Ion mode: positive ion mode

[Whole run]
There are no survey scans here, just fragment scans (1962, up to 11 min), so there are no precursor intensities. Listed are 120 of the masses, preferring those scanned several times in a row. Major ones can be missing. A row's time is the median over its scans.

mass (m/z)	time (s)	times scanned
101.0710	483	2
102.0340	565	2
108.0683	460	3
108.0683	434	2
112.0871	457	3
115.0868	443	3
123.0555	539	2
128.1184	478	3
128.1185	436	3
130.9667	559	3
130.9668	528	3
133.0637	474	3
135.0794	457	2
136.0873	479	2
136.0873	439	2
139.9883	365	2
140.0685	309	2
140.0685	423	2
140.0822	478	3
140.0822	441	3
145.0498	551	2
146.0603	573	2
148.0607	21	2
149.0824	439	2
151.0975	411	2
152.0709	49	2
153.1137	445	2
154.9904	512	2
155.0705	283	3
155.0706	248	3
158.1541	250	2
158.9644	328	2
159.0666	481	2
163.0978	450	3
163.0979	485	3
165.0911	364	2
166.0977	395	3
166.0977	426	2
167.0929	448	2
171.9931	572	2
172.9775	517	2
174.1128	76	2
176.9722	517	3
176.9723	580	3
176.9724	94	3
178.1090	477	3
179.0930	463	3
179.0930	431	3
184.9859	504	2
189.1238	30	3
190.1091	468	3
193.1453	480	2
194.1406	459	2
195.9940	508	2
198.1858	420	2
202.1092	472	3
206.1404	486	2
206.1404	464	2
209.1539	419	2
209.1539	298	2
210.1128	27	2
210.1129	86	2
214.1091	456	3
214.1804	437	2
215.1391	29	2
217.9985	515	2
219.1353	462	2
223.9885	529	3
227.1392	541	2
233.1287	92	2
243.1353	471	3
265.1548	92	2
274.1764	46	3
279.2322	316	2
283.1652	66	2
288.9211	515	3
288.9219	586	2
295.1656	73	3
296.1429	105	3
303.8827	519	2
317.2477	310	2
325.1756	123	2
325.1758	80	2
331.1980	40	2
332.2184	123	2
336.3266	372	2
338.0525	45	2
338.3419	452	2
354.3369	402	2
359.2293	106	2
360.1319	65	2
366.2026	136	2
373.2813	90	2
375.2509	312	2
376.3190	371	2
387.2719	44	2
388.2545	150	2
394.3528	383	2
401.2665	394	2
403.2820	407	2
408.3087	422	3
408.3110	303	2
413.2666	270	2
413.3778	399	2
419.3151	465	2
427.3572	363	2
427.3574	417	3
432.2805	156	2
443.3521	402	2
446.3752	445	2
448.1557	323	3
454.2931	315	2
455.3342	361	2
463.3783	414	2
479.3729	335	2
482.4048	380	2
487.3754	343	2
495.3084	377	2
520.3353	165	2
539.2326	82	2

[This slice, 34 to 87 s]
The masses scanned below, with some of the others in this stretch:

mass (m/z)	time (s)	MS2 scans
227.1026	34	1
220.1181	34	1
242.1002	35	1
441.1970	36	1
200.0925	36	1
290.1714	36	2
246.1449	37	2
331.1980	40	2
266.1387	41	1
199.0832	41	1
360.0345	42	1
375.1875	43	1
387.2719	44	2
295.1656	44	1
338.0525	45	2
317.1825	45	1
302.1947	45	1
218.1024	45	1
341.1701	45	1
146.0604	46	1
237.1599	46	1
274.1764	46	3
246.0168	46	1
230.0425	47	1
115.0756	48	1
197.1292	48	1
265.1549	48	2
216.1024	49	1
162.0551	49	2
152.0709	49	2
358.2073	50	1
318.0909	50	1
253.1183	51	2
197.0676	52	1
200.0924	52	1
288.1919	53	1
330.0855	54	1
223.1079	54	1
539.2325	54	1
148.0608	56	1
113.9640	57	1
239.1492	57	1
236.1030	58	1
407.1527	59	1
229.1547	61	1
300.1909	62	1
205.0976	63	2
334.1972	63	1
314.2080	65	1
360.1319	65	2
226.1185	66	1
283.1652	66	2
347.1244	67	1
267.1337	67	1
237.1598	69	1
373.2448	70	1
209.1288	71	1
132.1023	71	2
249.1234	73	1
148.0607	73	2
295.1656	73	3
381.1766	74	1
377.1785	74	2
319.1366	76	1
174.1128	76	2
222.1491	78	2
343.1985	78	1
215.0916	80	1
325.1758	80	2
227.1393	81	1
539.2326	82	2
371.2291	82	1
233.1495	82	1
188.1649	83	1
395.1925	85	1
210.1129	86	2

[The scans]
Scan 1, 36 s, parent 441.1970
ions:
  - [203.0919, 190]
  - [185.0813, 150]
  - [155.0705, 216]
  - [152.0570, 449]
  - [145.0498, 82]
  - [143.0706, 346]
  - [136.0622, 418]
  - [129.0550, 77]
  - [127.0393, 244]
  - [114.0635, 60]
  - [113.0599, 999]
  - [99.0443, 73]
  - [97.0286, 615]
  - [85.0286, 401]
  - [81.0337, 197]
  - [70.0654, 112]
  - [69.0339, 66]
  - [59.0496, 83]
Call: Low-mass fragments fit 155.0705 C8H11O3+, 145.0498 C6H9O4+, 143.0706 C7H11O3+, 136.0622 C5H6N5+, 129.0550 C6H9O3+, 127.0393 C6H7O3+, 113.0599 C6H9O2+, 99.0443 C5H7O2+, 97.0286 C5H5O2+, 85.0286 C4H5O2+, 81.0337 C5H5O+, 70.0654 C4H8N+, 69.0339 C4H5O+, 59.0496 C3H7O+. Often a marker: 136.0622 (protonated adenine); isomers are possible. No formula scored well. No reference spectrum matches.

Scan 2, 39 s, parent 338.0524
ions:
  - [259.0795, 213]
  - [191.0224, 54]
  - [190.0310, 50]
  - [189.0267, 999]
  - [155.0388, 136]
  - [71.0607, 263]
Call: famotidine, NC(N)=Nc1nc(CSCCC(N)=NS(N)(=O)=O)cs1; C8H15N7O2S3, [M+H]+. No standard was run.
Possible structures for C8H15N7O2S3 [M+H]+ (probability):
famotidine, NC(N)=Nc1nc(CSCCC(N)=NS(N)(=O)=O)cs1 (0.95)
not listed (0.05)
Assigned peaks:
71.0607 C3H7N2+
155.0388 C5H7N4S+ (piece *Cc1csc(N=C(N)N)n1)
189.0267 C5H9N4S2+ (piece *SCc1csc(N=C(N)N)n1)
259.0795 C8H15N6S2+ (piece *N=C(N)CCSCc1csc(N=C(N)N)n1)

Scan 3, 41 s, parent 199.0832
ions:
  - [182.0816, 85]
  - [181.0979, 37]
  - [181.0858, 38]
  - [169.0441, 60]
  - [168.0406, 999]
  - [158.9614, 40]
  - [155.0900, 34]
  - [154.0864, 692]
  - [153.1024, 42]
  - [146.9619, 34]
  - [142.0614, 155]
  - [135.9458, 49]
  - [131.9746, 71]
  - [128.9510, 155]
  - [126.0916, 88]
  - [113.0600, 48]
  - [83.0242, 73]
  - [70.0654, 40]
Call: C7H11N4O3+; most likely C7H10N4O3 as [M+H]+. No structure assigned.
Assigned peaks:
70.0654 C4H8N+
83.0242 C3H3N2O+
142.0614 C5H8N3O2+
168.0406 C6H6N3O3+

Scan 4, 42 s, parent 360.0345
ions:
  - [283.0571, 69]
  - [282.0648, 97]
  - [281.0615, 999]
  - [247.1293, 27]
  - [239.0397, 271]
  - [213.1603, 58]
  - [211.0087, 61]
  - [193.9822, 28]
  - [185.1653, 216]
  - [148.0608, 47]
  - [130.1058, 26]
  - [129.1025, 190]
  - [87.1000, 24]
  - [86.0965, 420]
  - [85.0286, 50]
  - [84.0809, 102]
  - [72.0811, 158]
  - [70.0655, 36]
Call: Elutes with scan 2, and together they fit one molecule, C8H15N7O2S3, as [M+H]+ there and [M+Na]+ here. Likely famotidine, NC(N)=Nc1nc(CSCCC(N)=NS(N)(=O)=O)cs1 (C8H15N7O2S3, [M+Na]+). Likely class: Azoles.
Possible structures for C8H15N7O2S3 [M+Na]+ (probability):
famotidine, NC(N)=Nc1nc(CSCCC(N)=NS(N)(=O)=O)cs1 (0.76)
not listed (0.24)
Assigned peaks:
72.0811 C4H10N+
211.0087 C5H8N4NaS2+
239.0397 C7H12N4NaS2+
281.0615 C8H14N6NaS2+

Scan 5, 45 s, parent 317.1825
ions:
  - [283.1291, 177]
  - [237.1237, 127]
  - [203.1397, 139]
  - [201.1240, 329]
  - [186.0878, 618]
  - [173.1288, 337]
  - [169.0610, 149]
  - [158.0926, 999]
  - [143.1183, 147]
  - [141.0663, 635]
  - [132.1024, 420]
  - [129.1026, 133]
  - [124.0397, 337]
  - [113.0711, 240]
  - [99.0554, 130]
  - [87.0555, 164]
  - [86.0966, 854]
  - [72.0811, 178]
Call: C13H25N4O5+; most likely C13H24N4O5 as [M+H]+. No structure assigned.
Possible structures for C13H24N4O5 [M+H]+ (probability):
Asn-Ala-Ile, CCC(C)C(NC(=O)C(C)NC(=O)C(N)CC(N)=O)C(=O)O (0.11)
Asn-Ala-Leu, CC(C)CC(NC(=O)C(C)NC(=O)C(N)CC(N)=O)C(=O)O (0.11)
not listed (0.78)
Assigned peaks:
72.0811 C4H10N+
86.0966 C5H12N+
87.0555 C3H7N2O+
99.0554 C4H7N2O+
113.0711 C5H9N2O+
124.0397 C6H6NO2+
129.1026 C6H13N2O+
132.1024 C6H14NO2+
141.0663 C6H9N2O2+
143.1183 C7H15N2O+
158.0926 C6H12N3O2+
169.0610 C7H9N2O3+
173.1288 C8H17N2O2+
186.0878 C7H12N3O3+
201.1240 C9H17N2O3+
203.1397 C9H19N2O3+
237.1237 C12H17N2O3+

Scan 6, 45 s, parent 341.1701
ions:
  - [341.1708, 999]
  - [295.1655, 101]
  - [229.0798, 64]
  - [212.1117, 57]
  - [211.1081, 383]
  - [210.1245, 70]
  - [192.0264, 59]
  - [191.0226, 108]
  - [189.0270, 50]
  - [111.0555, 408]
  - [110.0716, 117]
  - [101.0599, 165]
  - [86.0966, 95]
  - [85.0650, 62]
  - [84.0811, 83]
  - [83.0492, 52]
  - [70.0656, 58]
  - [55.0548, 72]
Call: Neutral losses: CH2O2 to 295.1655. Low-mass fragments fit 111.0555 C5H7N2O+, 110.0716 C5H8N3+, 101.0599 C5H9O2+, 86.0966 C5H12N+, 85.0650 C5H9O+, 84.0811 C5H10N+, 83.0492 C5H7O+, 70.0656 C4H8N+, 55.0548 C4H7+. Often a marker: 110.0716 (histidine immonium), 86.0966 (leucine or isoleucine immonium), 84.0811 (lysine or pipecolate immonium); isomers are possible. Ranked ion formulas (unconfirmed): C16H25N2O6+, score 0.26. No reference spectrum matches.

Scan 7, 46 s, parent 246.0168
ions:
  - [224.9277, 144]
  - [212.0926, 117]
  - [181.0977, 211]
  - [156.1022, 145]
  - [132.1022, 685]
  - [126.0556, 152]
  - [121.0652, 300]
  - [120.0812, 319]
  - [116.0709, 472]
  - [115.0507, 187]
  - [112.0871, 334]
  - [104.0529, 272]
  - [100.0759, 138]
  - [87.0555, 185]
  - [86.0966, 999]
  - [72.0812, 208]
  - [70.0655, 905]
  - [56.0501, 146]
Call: Low-mass fragments fit 126.0556 C6H8NO2+, 115.0507 C4H7N2O2+, 87.0555 C3H7N2O+, 70.0655 C4H8N+, 56.0501 C3H6N+. Often a marker: 70.0655 (proline immonium); isomers are possible. No formula scored well. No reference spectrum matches.

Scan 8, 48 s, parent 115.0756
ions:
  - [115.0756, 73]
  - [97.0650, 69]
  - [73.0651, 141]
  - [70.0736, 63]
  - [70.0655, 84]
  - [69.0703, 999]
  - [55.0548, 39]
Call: C6H11O2+; most likely C6H10O2 as [M+H]+. No structure assigned.
Possible structures for C6H10O2 [M+H]+ (probability):
Caprolactone, O=C1CCCCCO1 (0.28)
5-Hexanolide, CC1CCCC(=O)O1 (0.05)
Gamma-Caprolactone, CCC1CCC(=O)O1 (0.04)
not listed (0.63)
Assigned peaks:
69.0703 C5H9+
73.0651 C4H9O+
97.0650 C6H9O+
115.0756 C6H11O2+ (precursor)

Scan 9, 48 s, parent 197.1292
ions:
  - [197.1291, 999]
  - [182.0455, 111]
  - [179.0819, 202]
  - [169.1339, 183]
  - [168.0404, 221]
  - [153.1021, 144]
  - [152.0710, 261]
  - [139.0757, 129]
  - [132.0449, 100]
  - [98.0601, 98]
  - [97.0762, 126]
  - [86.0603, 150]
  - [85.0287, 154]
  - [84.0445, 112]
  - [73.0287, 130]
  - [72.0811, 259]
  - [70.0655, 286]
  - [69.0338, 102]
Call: C10H17N2O2+; most likely C10H16N2O2 as [M+H]+. No structure assigned. This scan alone may not settle the call.
Assigned peaks:
69.0338 C4H5O+
70.0655 C4H8N+
72.0811 C4H10N+
73.0287 C3H5O2+
84.0445 C4H6NO+
85.0287 C4H5O2+
86.0603 C4H8NO+
97.0762 C5H9N2+
98.0601 C5H8NO+
139.0757 C8H11O2+
152.0710 C8H10NO2+
153.1021 C8H13N2O+
169.1339 C9H17N2O+
197.1291 C10H17N2O2+ (precursor)

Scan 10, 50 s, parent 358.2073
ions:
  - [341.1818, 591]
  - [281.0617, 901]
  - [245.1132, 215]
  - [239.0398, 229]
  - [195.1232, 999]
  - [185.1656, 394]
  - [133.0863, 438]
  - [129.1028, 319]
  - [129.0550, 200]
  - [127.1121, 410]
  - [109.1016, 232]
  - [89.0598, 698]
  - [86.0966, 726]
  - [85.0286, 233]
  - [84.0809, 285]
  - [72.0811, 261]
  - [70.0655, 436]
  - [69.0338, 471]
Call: Neutral losses: NH3 to 341.1818. Low-mass fragments fit 133.0863 C6H13O3+, 129.1028 C6H13N2O+, 129.0550 C6H9O3+, 127.1121 C8H15O+, 109.1016 C8H13+, 89.0598 C4H9O2+, 86.0966 C5H12N+, 85.0286 C4H5O2+, 84.0809 C5H10N+, 72.0811 C4H10N+, 70.0655 C4H8N+, 69.0338 C4H5O+. Often a marker: 133.0863 (polyethylene glycol unit), 89.0598 (polyethylene glycol unit), 86.0966 (leucine or isoleucine immonium); isomers are possible. No formula scored well. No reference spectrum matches.

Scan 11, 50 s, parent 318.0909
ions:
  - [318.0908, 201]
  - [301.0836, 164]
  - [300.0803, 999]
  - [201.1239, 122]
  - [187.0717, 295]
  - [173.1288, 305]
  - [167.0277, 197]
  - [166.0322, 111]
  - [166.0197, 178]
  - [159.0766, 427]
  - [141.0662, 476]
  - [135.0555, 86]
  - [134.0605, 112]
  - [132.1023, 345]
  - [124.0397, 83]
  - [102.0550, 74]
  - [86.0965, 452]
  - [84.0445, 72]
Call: C15H16N3O3S+; most likely C15H15N3O3S as [M+H]+. No structure assigned.
Assigned peaks:
84.0445 C4H6NO+
102.0550 C4H8NO2+
124.0397 C6H6NO2+
134.0605 C8H8NO+
135.0555 C7H7N2O+
141.0662 C6H9N2O2+
159.0766 C6H11N2O3+
166.0197 C7H6N2OS+•
166.0322 C8H8NOS+
167.0277 C7H7N2OS+
300.0803 C15H14N3O2S+
318.0908 C15H16N3O3S+ (precursor)

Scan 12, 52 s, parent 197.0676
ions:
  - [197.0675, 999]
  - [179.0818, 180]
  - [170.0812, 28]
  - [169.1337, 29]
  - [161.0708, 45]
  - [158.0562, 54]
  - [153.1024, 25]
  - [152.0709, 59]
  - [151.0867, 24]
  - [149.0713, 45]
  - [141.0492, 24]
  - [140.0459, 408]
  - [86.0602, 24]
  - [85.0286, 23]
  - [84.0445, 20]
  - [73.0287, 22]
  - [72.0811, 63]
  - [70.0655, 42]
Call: C7H9N4O3+; most likely C7H8N4O3 as [M+H]+. No structure assigned.
Possible structures for C7H8N4O3 [M+H]+ (probability):
1,7-dimethyluric acid, Cn1c(=O)[nH]c2[nH]c(=O)n(C)c2c1=O (0.27)
1,9-dimethyluric acid, Cn1c(=O)[nH]c2c([nH]c(=O)n2C)c1=O (0.04)
1,3-dimethyluric acid, Cn1c(=O)c2[nH]c(=O)[nH]c2n(C)c1=O (0.04)
not listed (0.65)
Assigned peaks:
70.0655 C4H8N+
73.0287 C3H5O2+
84.0445 C4H6NO+
85.0286 C4H5O2+
86.0602 C4H8NO+
140.0459 C5H6N3O2+
158.0562 C5H8N3O3+
197.0675 C7H9N4O3+ (precursor)

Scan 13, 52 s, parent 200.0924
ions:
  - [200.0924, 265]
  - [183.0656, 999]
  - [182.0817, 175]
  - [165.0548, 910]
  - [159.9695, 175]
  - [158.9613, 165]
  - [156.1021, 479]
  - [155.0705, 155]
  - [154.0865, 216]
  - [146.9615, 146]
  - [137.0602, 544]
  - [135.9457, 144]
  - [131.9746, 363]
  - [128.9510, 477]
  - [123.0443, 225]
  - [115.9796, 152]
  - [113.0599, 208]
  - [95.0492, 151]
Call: Composition C9H14NO4+; not identified further.
Assigned peaks:
95.0492 C6H7O+
113.0599 C6H9O2+
123.0443 C7H7O2+
137.0602 C8H9O2+
154.0865 C8H12NO2+
155.0705 C8H11O3+
156.1021 C8H14NO2+
165.0548 C9H9O3+
182.0817 C9H12NO3+
183.0656 C9H11O4+
200.0924 C9H14NO4+ (precursor)

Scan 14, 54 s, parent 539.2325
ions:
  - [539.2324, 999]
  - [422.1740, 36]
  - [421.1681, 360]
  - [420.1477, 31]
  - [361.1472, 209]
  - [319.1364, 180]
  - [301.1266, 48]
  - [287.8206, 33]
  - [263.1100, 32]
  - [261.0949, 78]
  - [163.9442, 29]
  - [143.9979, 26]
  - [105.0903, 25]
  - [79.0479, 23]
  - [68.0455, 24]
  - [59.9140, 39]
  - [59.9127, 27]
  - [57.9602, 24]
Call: Ion formula probably C21H40NaO14+.
Assigned peaks:
105.0903 C5H13O2+
261.0949 C9H18NaO7+
263.1100 C9H20NaO7+
301.1266 C12H22NaO7+
319.1364 C12H24NaO8+
361.1472 C14H26NaO9+
421.1681 C16H30NaO11+
539.2324 C21H40NaO14+ (precursor)

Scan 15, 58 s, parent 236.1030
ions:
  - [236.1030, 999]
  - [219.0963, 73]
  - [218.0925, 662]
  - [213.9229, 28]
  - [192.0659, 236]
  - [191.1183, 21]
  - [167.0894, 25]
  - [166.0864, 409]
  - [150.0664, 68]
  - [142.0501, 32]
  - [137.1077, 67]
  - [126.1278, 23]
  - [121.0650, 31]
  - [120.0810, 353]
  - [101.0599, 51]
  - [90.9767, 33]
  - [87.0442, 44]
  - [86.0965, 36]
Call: C11H14N3O3+; most likely C11H13N3O3 as [M+H]+. No structure assigned.
Possible structures for C11H13N3O3 [M+H]+ (probability):
4-[(2-oxo-1,3-dihydrobenzimidazol-5-yl)amino]butanoic acid, O=C(O)CCCNc1ccc2[nH]c(=O)[nH]c2c1 (0.49)
not listed (0.51)
Assigned peaks:
87.0442 C4H7O2+
101.0599 C5H9O2+
120.0810 C8H10N+
121.0650 C8H9O+
137.1077 C8H13N2+
142.0501 C6H8NO3+
150.0664 C7H8N3O+
166.0864 C9H12NO2+
192.0659 C10H10NO3+
218.0925 C11H12N3O2+
236.1030 C11H14N3O3+ (precursor)

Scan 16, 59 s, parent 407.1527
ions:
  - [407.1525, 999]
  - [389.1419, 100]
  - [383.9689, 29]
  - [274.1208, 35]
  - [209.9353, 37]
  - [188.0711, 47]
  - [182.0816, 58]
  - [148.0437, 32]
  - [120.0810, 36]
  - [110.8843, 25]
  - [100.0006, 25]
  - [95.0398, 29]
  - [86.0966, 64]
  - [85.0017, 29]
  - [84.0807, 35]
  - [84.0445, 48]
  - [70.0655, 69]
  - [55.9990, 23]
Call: Neutral losses: H2O to 389.1419. Ranked ion formulas (unconfirmed): C19H21F2N4O4+, score 0.66. If right, neutral C19H20F2N4O4, [M+H]+. If C19H21F2N4O4+: fragments: 389.1419 C19H19F2N4O3+, 274.1208 C11H17FN3O4+, 182.0816 C9H12NO3+, 120.0810 C8H10N+, 86.0966 C5H12N+, 84.0807 C5H10N+, 84.0445 C4H6NO+, 70.0655 C4H8N+. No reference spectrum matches.

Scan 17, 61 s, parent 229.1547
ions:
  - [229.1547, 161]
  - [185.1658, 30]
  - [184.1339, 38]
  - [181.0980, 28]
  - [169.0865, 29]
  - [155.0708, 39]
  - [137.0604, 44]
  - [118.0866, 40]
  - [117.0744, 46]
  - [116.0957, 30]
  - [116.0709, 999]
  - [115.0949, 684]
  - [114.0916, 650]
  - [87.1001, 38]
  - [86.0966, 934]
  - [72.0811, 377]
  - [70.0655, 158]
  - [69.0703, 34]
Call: C11H21N2O3+; most likely C11H20N2O3 as [M+H]+. No structure assigned.
Possible structures for C11H20N2O3 [M+H]+ (probability):
Leucylproline, CC(C)CC(N)C(=O)N1CCCC1C(=O)O (0.13)
not listed (0.87)
Assigned peaks:
70.0655 C4H8N+
72.0811 C4H10N+
86.0966 C5H12N+
114.0916 C6H12NO+
116.0709 C5H10NO2+
137.0604 C8H9O2+
229.1547 C11H21N2O3+ (precursor)

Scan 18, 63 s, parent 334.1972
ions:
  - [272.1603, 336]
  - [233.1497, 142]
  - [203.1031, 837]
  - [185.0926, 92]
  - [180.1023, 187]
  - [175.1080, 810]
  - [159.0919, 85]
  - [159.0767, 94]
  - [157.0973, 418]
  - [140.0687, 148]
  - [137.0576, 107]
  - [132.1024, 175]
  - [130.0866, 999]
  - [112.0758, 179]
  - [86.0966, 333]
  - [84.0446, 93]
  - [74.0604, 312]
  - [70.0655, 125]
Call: [M+H]+ of C14H27N3O6; a weak lead is Thr-Thr-Leu, CC(C)CC(NC(=O)C(NC(=O)C(N)C(C)O)C(C)O)C(=O)O or something close to it.
Possible structures for C14H27N3O6 [M+H]+ (probability):
Thr-Thr-Leu, CC(C)CC(NC(=O)C(NC(=O)C(N)C(C)O)C(C)O)C(=O)O (0.15)
Thr-Thr-Ile, CCC(C)C(NC(=O)C(NC(=O)C(N)C(C)O)C(C)O)C(=O)O (0.11)
not listed (0.74)
Assigned peaks:
70.0655 C4H8N+
74.0604 C3H8NO+
84.0446 C4H6NO+
86.0966 C5H12N+
112.0758 C6H10NO+
130.0866 C6H12NO2+
132.1024 C6H14NO2+
137.0576 C6H7N3O+•
157.0973 C7H13N2O2+
159.0767 C6H11N2O3+
159.0919 C10H11N2+
175.1080 C7H15N2O3+
180.1023 C10H14NO2+
185.0926 C8H13N2O3+
203.1031 C8H15N2O4+
233.1497 C10H21N2O4+
272.1603 C12H22N3O4+

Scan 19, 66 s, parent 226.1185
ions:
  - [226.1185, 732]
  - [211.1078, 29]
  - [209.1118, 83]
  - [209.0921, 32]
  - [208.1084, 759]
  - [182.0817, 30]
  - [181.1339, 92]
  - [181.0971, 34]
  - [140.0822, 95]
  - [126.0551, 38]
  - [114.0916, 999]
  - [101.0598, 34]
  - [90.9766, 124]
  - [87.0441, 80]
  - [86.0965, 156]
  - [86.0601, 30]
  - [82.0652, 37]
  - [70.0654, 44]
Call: C10H16N3O3+; most likely C10H15N3O3 as [M+H]+. No structure assigned.
Assigned peaks:
70.0654 C4H8N+
86.0965 C5H12N+
87.0441 C4H7O2+
114.0916 C6H12NO+
140.0822 C6H10N3O+
208.1084 C10H14N3O2+
226.1185 C10H16N3O3+ (precursor)

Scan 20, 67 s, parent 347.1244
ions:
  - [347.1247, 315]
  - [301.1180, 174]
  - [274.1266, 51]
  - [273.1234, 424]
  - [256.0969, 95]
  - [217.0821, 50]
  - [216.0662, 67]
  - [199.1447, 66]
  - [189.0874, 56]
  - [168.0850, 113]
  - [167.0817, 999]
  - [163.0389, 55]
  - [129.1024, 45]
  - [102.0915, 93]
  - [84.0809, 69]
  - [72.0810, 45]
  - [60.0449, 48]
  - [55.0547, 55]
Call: C17H19N2O6+; most likely C17H18N2O6 as [M+H]+. No structure assigned.
Assigned peaks:
55.0547 C4H7+
60.0449 C2H6NO+
72.0810 C4H10N+
84.0809 C5H10N+
102.0915 C5H12NO+
129.1024 C6H13N2O+
163.0389 C9H7O3+
167.0817 C8H11N2O2+
189.0874 C7H13N2O4+
216.0662 C12H10NO3+
217.0821 C8H13N2O5+
256.0969 C15H14NO3+
273.1234 C15H17N2O3+
301.1180 C16H17N2O4+
347.1247 C17H19N2O6+ (precursor)

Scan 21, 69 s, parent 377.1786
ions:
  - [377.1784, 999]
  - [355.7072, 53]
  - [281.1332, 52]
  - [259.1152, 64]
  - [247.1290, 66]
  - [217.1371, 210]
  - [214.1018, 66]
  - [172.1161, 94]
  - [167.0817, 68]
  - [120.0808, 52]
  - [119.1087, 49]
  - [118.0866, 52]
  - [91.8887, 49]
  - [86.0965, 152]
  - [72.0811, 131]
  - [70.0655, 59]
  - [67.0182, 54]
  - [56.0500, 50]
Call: Low-mass fragments fit 167.0817 C8H11N2O2+, 120.0808 C8H10N+, 118.0866 C5H12NO2+, 86.0965 C5H12N+, 72.0811 C4H10N+, 70.0655 C4H8N+, 67.0182 C4H3O+, 56.0500 C3H6N+. Often a marker: 120.0808 (phenylalanine immonium), 86.0965 (leucine or isoleucine immonium), 70.0655 (proline immonium); isomers are possible. No formula scored well. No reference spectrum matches.

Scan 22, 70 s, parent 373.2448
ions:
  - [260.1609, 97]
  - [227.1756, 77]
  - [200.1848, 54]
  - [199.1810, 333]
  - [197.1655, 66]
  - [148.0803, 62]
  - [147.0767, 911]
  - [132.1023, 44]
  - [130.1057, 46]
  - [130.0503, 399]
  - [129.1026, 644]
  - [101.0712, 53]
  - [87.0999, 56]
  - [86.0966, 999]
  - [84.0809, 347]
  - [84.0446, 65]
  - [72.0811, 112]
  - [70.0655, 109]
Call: [M+H]+ of C17H32N4O5; a weak lead is Ile-Ile-Gln, CCC(C)C(N)C(=O)NC(C(=O)NC(CCC(N)=O)C(=O)O)C(C)CC or something close to it. Likely class: Polypeptides.
Possible structures for C17H32N4O5 [M+H]+ (probability):
Ile-Ile-Gln, CCC(C)C(N)C(=O)NC(C(=O)NC(CCC(N)=O)C(=O)O)C(C)CC (0.12)
Ile-Leu-Gln, CCC(C)C(N)C(=O)NC(CC(C)C)C(=O)NC(CCC(N)=O)C(=O)O (0.04)
Leu-Leu-Gln, CC(C)CC(N)C(=O)NC(CC(C)C)C(=O)NC(CCC(N)=O)C(=O)O (0.03)
not listed (0.81)
Assigned peaks:
70.0655 C4H8N+
72.0811 C4H10N+
84.0446 C4H6NO+
84.0809 C5H10N+
86.0966 C5H12N+
101.0712 C4H9N2O+
129.1026 C6H13N2O+
130.0503 C5H8NO3+
132.1023 C6H14NO2+
147.0767 C5H11N2O3+
197.1655 C11H21N2O+
199.1810 C11H23N2O+
227.1756 C12H23N2O2+
260.1609 C11H22N3O4+

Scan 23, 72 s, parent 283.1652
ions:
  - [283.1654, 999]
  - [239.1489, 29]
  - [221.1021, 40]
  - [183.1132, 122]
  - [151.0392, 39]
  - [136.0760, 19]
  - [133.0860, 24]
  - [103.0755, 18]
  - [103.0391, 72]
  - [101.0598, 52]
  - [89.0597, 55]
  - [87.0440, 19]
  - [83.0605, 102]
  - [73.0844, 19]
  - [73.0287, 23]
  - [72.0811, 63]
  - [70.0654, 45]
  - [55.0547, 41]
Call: C14H23N2O4+; most likely C14H22N2O4 as [M+H]+. No structure assigned. This scan alone may not settle the call.
Assigned peaks:
55.0547 C4H7+
70.0654 C4H8N+
72.0811 C4H10N+
73.0287 C3H5O2+
83.0605 C4H7N2+
87.0440 C4H7O2+
101.0598 C5H9O2+
103.0391 C4H7O3+
103.0755 C5H11O2+
136.0760 C8H10NO+
151.0392 C8H7O3+
183.1132 C9H15N2O2+
283.1654 C14H23N2O4+ (precursor)

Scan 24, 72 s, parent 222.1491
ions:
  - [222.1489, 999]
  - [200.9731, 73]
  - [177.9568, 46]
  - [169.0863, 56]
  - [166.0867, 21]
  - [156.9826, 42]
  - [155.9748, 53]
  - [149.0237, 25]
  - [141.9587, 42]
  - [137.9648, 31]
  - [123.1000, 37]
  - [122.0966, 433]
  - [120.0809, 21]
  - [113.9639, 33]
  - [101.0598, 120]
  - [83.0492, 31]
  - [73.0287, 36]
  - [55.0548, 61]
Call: Composition C13H20NO2+; not identified further.
Assigned peaks:
55.0548 C4H7+
73.0287 C3H5O2+
83.0492 C5H7O+
101.0598 C5H9O2+
120.0809 C8H10N+
122.0966 C8H12N+
166.0867 C9H12NO2+
222.1489 C13H20NO2+ (precursor)

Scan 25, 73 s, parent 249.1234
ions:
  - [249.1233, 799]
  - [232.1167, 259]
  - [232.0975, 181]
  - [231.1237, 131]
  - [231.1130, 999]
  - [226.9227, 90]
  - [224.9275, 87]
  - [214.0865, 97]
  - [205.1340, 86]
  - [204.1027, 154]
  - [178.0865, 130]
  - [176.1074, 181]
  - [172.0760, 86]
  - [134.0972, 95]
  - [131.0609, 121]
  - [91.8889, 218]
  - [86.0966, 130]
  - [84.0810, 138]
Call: Composition C13H17N2O3+; not identified further.
Assigned peaks:
84.0810 C5H10N+
86.0966 C5H12N+
131.0609 C8H7N2+
134.0972 C9H12N+
172.0760 C11H10NO+
176.1074 C11H14NO+
178.0865 C10H12NO2+
204.1027 C12H14NO2+
205.1340 C12H17N2O+
214.0865 C13H12NO2+
231.1130 C13H15N2O2+
232.0975 C13H14NO3+
249.1233 C13H17N2O3+ (precursor)

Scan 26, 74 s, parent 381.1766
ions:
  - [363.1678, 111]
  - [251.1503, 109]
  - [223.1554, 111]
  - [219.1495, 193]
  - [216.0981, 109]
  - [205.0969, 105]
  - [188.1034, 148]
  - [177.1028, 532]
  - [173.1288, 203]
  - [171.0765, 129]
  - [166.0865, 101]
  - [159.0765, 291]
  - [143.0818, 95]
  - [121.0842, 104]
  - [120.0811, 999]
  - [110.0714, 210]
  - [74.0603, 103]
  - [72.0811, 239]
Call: C17H25N4O6+; most likely C17H24N4O6 as [M+H]+. No structure assigned.
Assigned peaks:
72.0811 C4H10N+
74.0603 C3H8NO+
110.0714 C5H8N3+
120.0811 C8H10N+
143.0818 C6H11N2O2+
159.0765 C6H11N2O3+
166.0865 C9H12NO2+
171.0765 C7H11N2O3+
173.1288 C8H17N2O2+
177.1028 C10H13N2O+
188.1034 C7H14N3O3+
205.0969 C11H13N2O2+
216.0981 C8H14N3O4+
219.1495 C13H19N2O+
223.1554 C11H19N4O+
363.1678 C17H23N4O5+

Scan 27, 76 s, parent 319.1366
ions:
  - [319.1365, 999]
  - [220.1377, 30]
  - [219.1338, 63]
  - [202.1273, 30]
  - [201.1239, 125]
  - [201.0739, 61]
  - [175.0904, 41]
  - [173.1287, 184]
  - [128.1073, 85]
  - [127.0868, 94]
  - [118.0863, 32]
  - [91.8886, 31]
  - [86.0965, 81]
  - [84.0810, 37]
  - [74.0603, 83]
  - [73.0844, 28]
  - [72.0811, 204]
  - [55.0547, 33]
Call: Low-mass fragments fit 173.1287 C8H17N2O2+, 128.1073 C7H14NO+, 127.0868 C6H11N2O+, 118.0863 C5H12NO2+, 86.0965 C5H12N+, 84.0810 C5H10N+, 74.0603 C3H8NO+, 72.0811 C4H10N+, 55.0547 C4H7+. Often a marker: 86.0965 (leucine or isoleucine immonium), 84.0810 (lysine or pipecolate immonium); isomers are possible. Ranked ion formulas (unconfirmed): C10H19N6O6+, score 0.12. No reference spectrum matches.

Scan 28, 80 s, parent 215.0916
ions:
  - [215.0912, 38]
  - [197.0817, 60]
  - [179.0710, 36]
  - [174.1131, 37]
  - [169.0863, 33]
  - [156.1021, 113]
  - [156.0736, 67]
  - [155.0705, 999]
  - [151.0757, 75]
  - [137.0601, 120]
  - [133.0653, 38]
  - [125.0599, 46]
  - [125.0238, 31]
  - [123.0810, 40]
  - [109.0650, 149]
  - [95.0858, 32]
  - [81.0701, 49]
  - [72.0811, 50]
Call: C10H15O5+; most likely C10H14O5 as [M+H]+. No structure assigned.
Assigned peaks:
81.0701 C6H9+
109.0650 C7H9O+
123.0810 C8H11O+
125.0599 C7H9O2+
137.0601 C8H9O2+
151.0757 C9H11O2+
155.0705 C8H11O3+
197.0817 C10H13O4+
215.0912 C10H15O5+ (precursor)

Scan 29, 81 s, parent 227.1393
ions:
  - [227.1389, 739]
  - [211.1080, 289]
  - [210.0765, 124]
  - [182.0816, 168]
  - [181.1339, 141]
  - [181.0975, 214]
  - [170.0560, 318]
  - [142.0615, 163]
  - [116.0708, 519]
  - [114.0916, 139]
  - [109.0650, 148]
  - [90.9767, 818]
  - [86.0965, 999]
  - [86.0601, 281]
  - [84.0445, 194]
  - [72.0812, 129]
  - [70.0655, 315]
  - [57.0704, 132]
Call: C11H19N2O3+; most likely C11H18N2O3 as [M+H]+. No structure assigned.
Possible structures for C11H18N2O3 [M+H]+ (probability):
CC(C)CC1NC(=O)C2C(O)CCN2C1=O (0.07)
CCC(C)C1NC(=O)C2C(O)CCN2C1=O (0.05)
CC(C)CC1N=C(O)C2CCC(O)N2C1=O (0.04)
not listed (0.84)
Assigned peaks:
57.0704 C4H9+
70.0655 C4H8N+
72.0812 C4H10N+
84.0445 C4H6NO+
86.0601 C4H8NO+
86.0965 C5H12N+
109.0650 C7H9O+
114.0916 C6H12NO+
116.0708 C5H10NO2+
181.0975 C9H13N2O2+
181.1339 C10H17N2O+
182.0816 C9H12NO3+
211.1080 C10H15N2O3+
227.1389 C11H19N2O3+ (precursor)

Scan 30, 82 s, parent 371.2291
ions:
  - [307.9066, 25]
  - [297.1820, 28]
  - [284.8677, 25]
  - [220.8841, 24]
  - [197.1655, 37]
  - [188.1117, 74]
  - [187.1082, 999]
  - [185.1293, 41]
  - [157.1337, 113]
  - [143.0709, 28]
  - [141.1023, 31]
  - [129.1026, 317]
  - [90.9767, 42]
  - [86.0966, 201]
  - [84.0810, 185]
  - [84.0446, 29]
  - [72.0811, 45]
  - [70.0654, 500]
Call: C17H31N4O5+; most likely C17H30N4O5 as [M+H]+. No structure assigned. Likely class: Polypeptides.
Assigned peaks:
70.0654 C4H8N+
72.0811 C4H10N+
84.0810 C5H10N+
86.0966 C5H12N+
129.1026 C6H13N2O+
157.1337 C8H17N2O+
185.1293 C9H17N2O2+
187.1082 C8H15N2O3+

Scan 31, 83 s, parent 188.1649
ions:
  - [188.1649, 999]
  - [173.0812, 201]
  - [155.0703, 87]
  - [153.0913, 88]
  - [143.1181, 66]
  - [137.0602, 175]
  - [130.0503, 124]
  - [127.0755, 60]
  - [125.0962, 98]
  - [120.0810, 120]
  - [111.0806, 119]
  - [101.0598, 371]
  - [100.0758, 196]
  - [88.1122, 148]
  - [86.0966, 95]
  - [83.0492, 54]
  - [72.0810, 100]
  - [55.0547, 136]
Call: C10H22NO2+; most likely C10H21NO2 as [M+H]+. No structure assigned.
Possible structures for C10H21NO2 [M+H]+ (probability):
5-(3-methylbutylamino)pentanoic acid, CC(C)CCNCCCCC(=O)O (0.06)
5-(pentylamino)pentanoic acid, CCCCCNCCCCC(=O)O (0.04)
not listed (0.90)
Assigned peaks:
55.0547 C4H7+
72.0810 C4H10N+
83.0492 C5H7O+
86.0966 C5H12N+
88.1122 C5H14N+
100.0758 C5H10NO+
101.0598 C5H9O2+
111.0806 C7H11O+
125.0962 C8H13O+
188.1649 C10H22NO2+ (precursor)

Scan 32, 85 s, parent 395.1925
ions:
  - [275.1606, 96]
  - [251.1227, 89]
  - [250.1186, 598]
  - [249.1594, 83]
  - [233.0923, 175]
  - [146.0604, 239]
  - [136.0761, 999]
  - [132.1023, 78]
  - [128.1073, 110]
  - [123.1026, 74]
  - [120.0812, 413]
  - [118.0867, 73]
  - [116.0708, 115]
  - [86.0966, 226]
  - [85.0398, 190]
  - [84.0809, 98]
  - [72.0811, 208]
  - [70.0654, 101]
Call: [M+H]+ of C18H26N4O6; a weak lead is Asn-Tyr-Val, CC(C)C(NC(=O)C(Cc1ccc(O)cc1)NC(=O)C(N)CC(N)=O)C(=O)O or something close to it.
Assigned peaks:
70.0654 C4H8N+
72.0811 C4H10N+
84.0809 C5H10N+
85.0398 C3H5N2O+
86.0966 C5H12N+
116.0708 C5H10NO2+
118.0867 C5H12NO2+
120.0812 C8H10N+
128.1073 C7H14NO+
132.1023 C6H14NO2+
136.0761 C8H10NO+
146.0604 C9H8NO+
233.0923 C12H13N2O3+
249.1594 C14H21N2O2+
250.1186 C12H16N3O3+
275.1606 C12H23N2O5+

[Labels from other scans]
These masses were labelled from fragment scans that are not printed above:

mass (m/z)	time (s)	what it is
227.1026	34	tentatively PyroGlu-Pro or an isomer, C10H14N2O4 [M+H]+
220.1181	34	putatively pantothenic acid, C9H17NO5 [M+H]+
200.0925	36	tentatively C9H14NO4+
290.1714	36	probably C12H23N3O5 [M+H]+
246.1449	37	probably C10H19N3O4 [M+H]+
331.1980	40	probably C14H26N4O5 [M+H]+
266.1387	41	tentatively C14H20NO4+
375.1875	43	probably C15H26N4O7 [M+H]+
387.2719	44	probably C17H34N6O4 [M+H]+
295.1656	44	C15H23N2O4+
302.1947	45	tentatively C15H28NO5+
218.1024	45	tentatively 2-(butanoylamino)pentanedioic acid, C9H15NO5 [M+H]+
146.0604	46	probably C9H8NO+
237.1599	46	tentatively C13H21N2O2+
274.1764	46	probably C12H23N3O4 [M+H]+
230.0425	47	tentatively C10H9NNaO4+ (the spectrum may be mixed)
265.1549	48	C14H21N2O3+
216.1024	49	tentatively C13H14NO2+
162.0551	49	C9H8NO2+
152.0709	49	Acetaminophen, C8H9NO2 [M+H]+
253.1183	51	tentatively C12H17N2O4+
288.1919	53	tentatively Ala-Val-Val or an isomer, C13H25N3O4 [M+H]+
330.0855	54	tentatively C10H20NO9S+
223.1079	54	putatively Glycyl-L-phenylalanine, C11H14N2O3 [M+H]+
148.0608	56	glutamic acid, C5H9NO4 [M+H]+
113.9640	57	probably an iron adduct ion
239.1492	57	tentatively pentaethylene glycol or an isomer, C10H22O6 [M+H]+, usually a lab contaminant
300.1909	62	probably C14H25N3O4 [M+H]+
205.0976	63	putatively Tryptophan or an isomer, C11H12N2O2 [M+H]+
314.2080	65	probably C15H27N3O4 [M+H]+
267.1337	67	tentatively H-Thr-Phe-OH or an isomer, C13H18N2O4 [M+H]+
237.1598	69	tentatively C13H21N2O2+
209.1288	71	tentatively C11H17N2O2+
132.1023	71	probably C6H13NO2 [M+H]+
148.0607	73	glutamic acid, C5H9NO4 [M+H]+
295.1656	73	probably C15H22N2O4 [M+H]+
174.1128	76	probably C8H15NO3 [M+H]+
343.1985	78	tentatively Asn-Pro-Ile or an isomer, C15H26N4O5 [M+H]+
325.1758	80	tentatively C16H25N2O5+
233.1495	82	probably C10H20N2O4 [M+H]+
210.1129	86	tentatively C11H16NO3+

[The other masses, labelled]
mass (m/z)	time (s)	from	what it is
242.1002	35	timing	probably [M+Na]+ of the molecule that gives 220.1181 (putatively pantothenic acid)
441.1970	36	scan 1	no label
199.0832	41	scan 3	probably C7H10N4O3 [M+H]+
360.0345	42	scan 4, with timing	probably [M+Na]+ of the molecule that gives 338.0525 (famotidine)
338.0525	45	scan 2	famotidine, C8H15N7O2S3 [M+H]+
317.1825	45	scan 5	probably C13H24N4O5 [M+H]+
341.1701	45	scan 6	no label
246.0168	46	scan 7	no label
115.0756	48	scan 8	probably C6H10O2 [M+H]+
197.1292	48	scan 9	probably C10H16N2O2 [M+H]+
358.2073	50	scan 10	no label
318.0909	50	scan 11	probably C15H15N3O3S [M+H]+
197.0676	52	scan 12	probably C7H8N4O3 [M+H]+
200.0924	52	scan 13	C9H14NO4+
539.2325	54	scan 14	tentatively C21H40NaO14+
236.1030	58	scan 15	probably C11H13N3O3 [M+H]+
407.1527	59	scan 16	no label
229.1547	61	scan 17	probably C11H20N2O3 [M+H]+
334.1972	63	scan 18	tentatively Thr-Thr-Leu or an isomer, C14H27N3O6 [M+H]+
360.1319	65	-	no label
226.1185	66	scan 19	probably C10H15N3O3 [M+H]+
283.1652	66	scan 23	probably C14H22N2O4 [M+H]+
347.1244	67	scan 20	probably C17H18N2O6 [M+H]+
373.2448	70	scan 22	tentatively Ile-Ile-Gln or an isomer, C17H32N4O5 [M+H]+
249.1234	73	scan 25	C13H17N2O3+
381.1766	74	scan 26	probably C17H24N4O6 [M+H]+
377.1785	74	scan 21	no label
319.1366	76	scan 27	no label
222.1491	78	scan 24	C13H20NO2+
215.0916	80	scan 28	probably C10H14O5 [M+H]+
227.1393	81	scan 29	probably C11H18N2O3 [M+H]+
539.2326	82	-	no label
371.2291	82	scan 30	probably C17H30N4O5 [M+H]+
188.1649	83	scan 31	probably C10H21NO2 [M+H]+
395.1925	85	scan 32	tentatively Asn-Tyr-Val or an isomer, C18H26N4O6 [M+H]+

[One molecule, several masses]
- At 34 s, 2 masses probably come from one molecule, putatively pantothenic acid (C9H17NO5): 220.1181 [M+H]+ and 242.1002 [M+Na]+.
- At 45 s, 2 masses probably come from one molecule, famotidine (C8H15N7O2S3): 338.0525 [M+H]+ and 360.0345 [M+Na]+.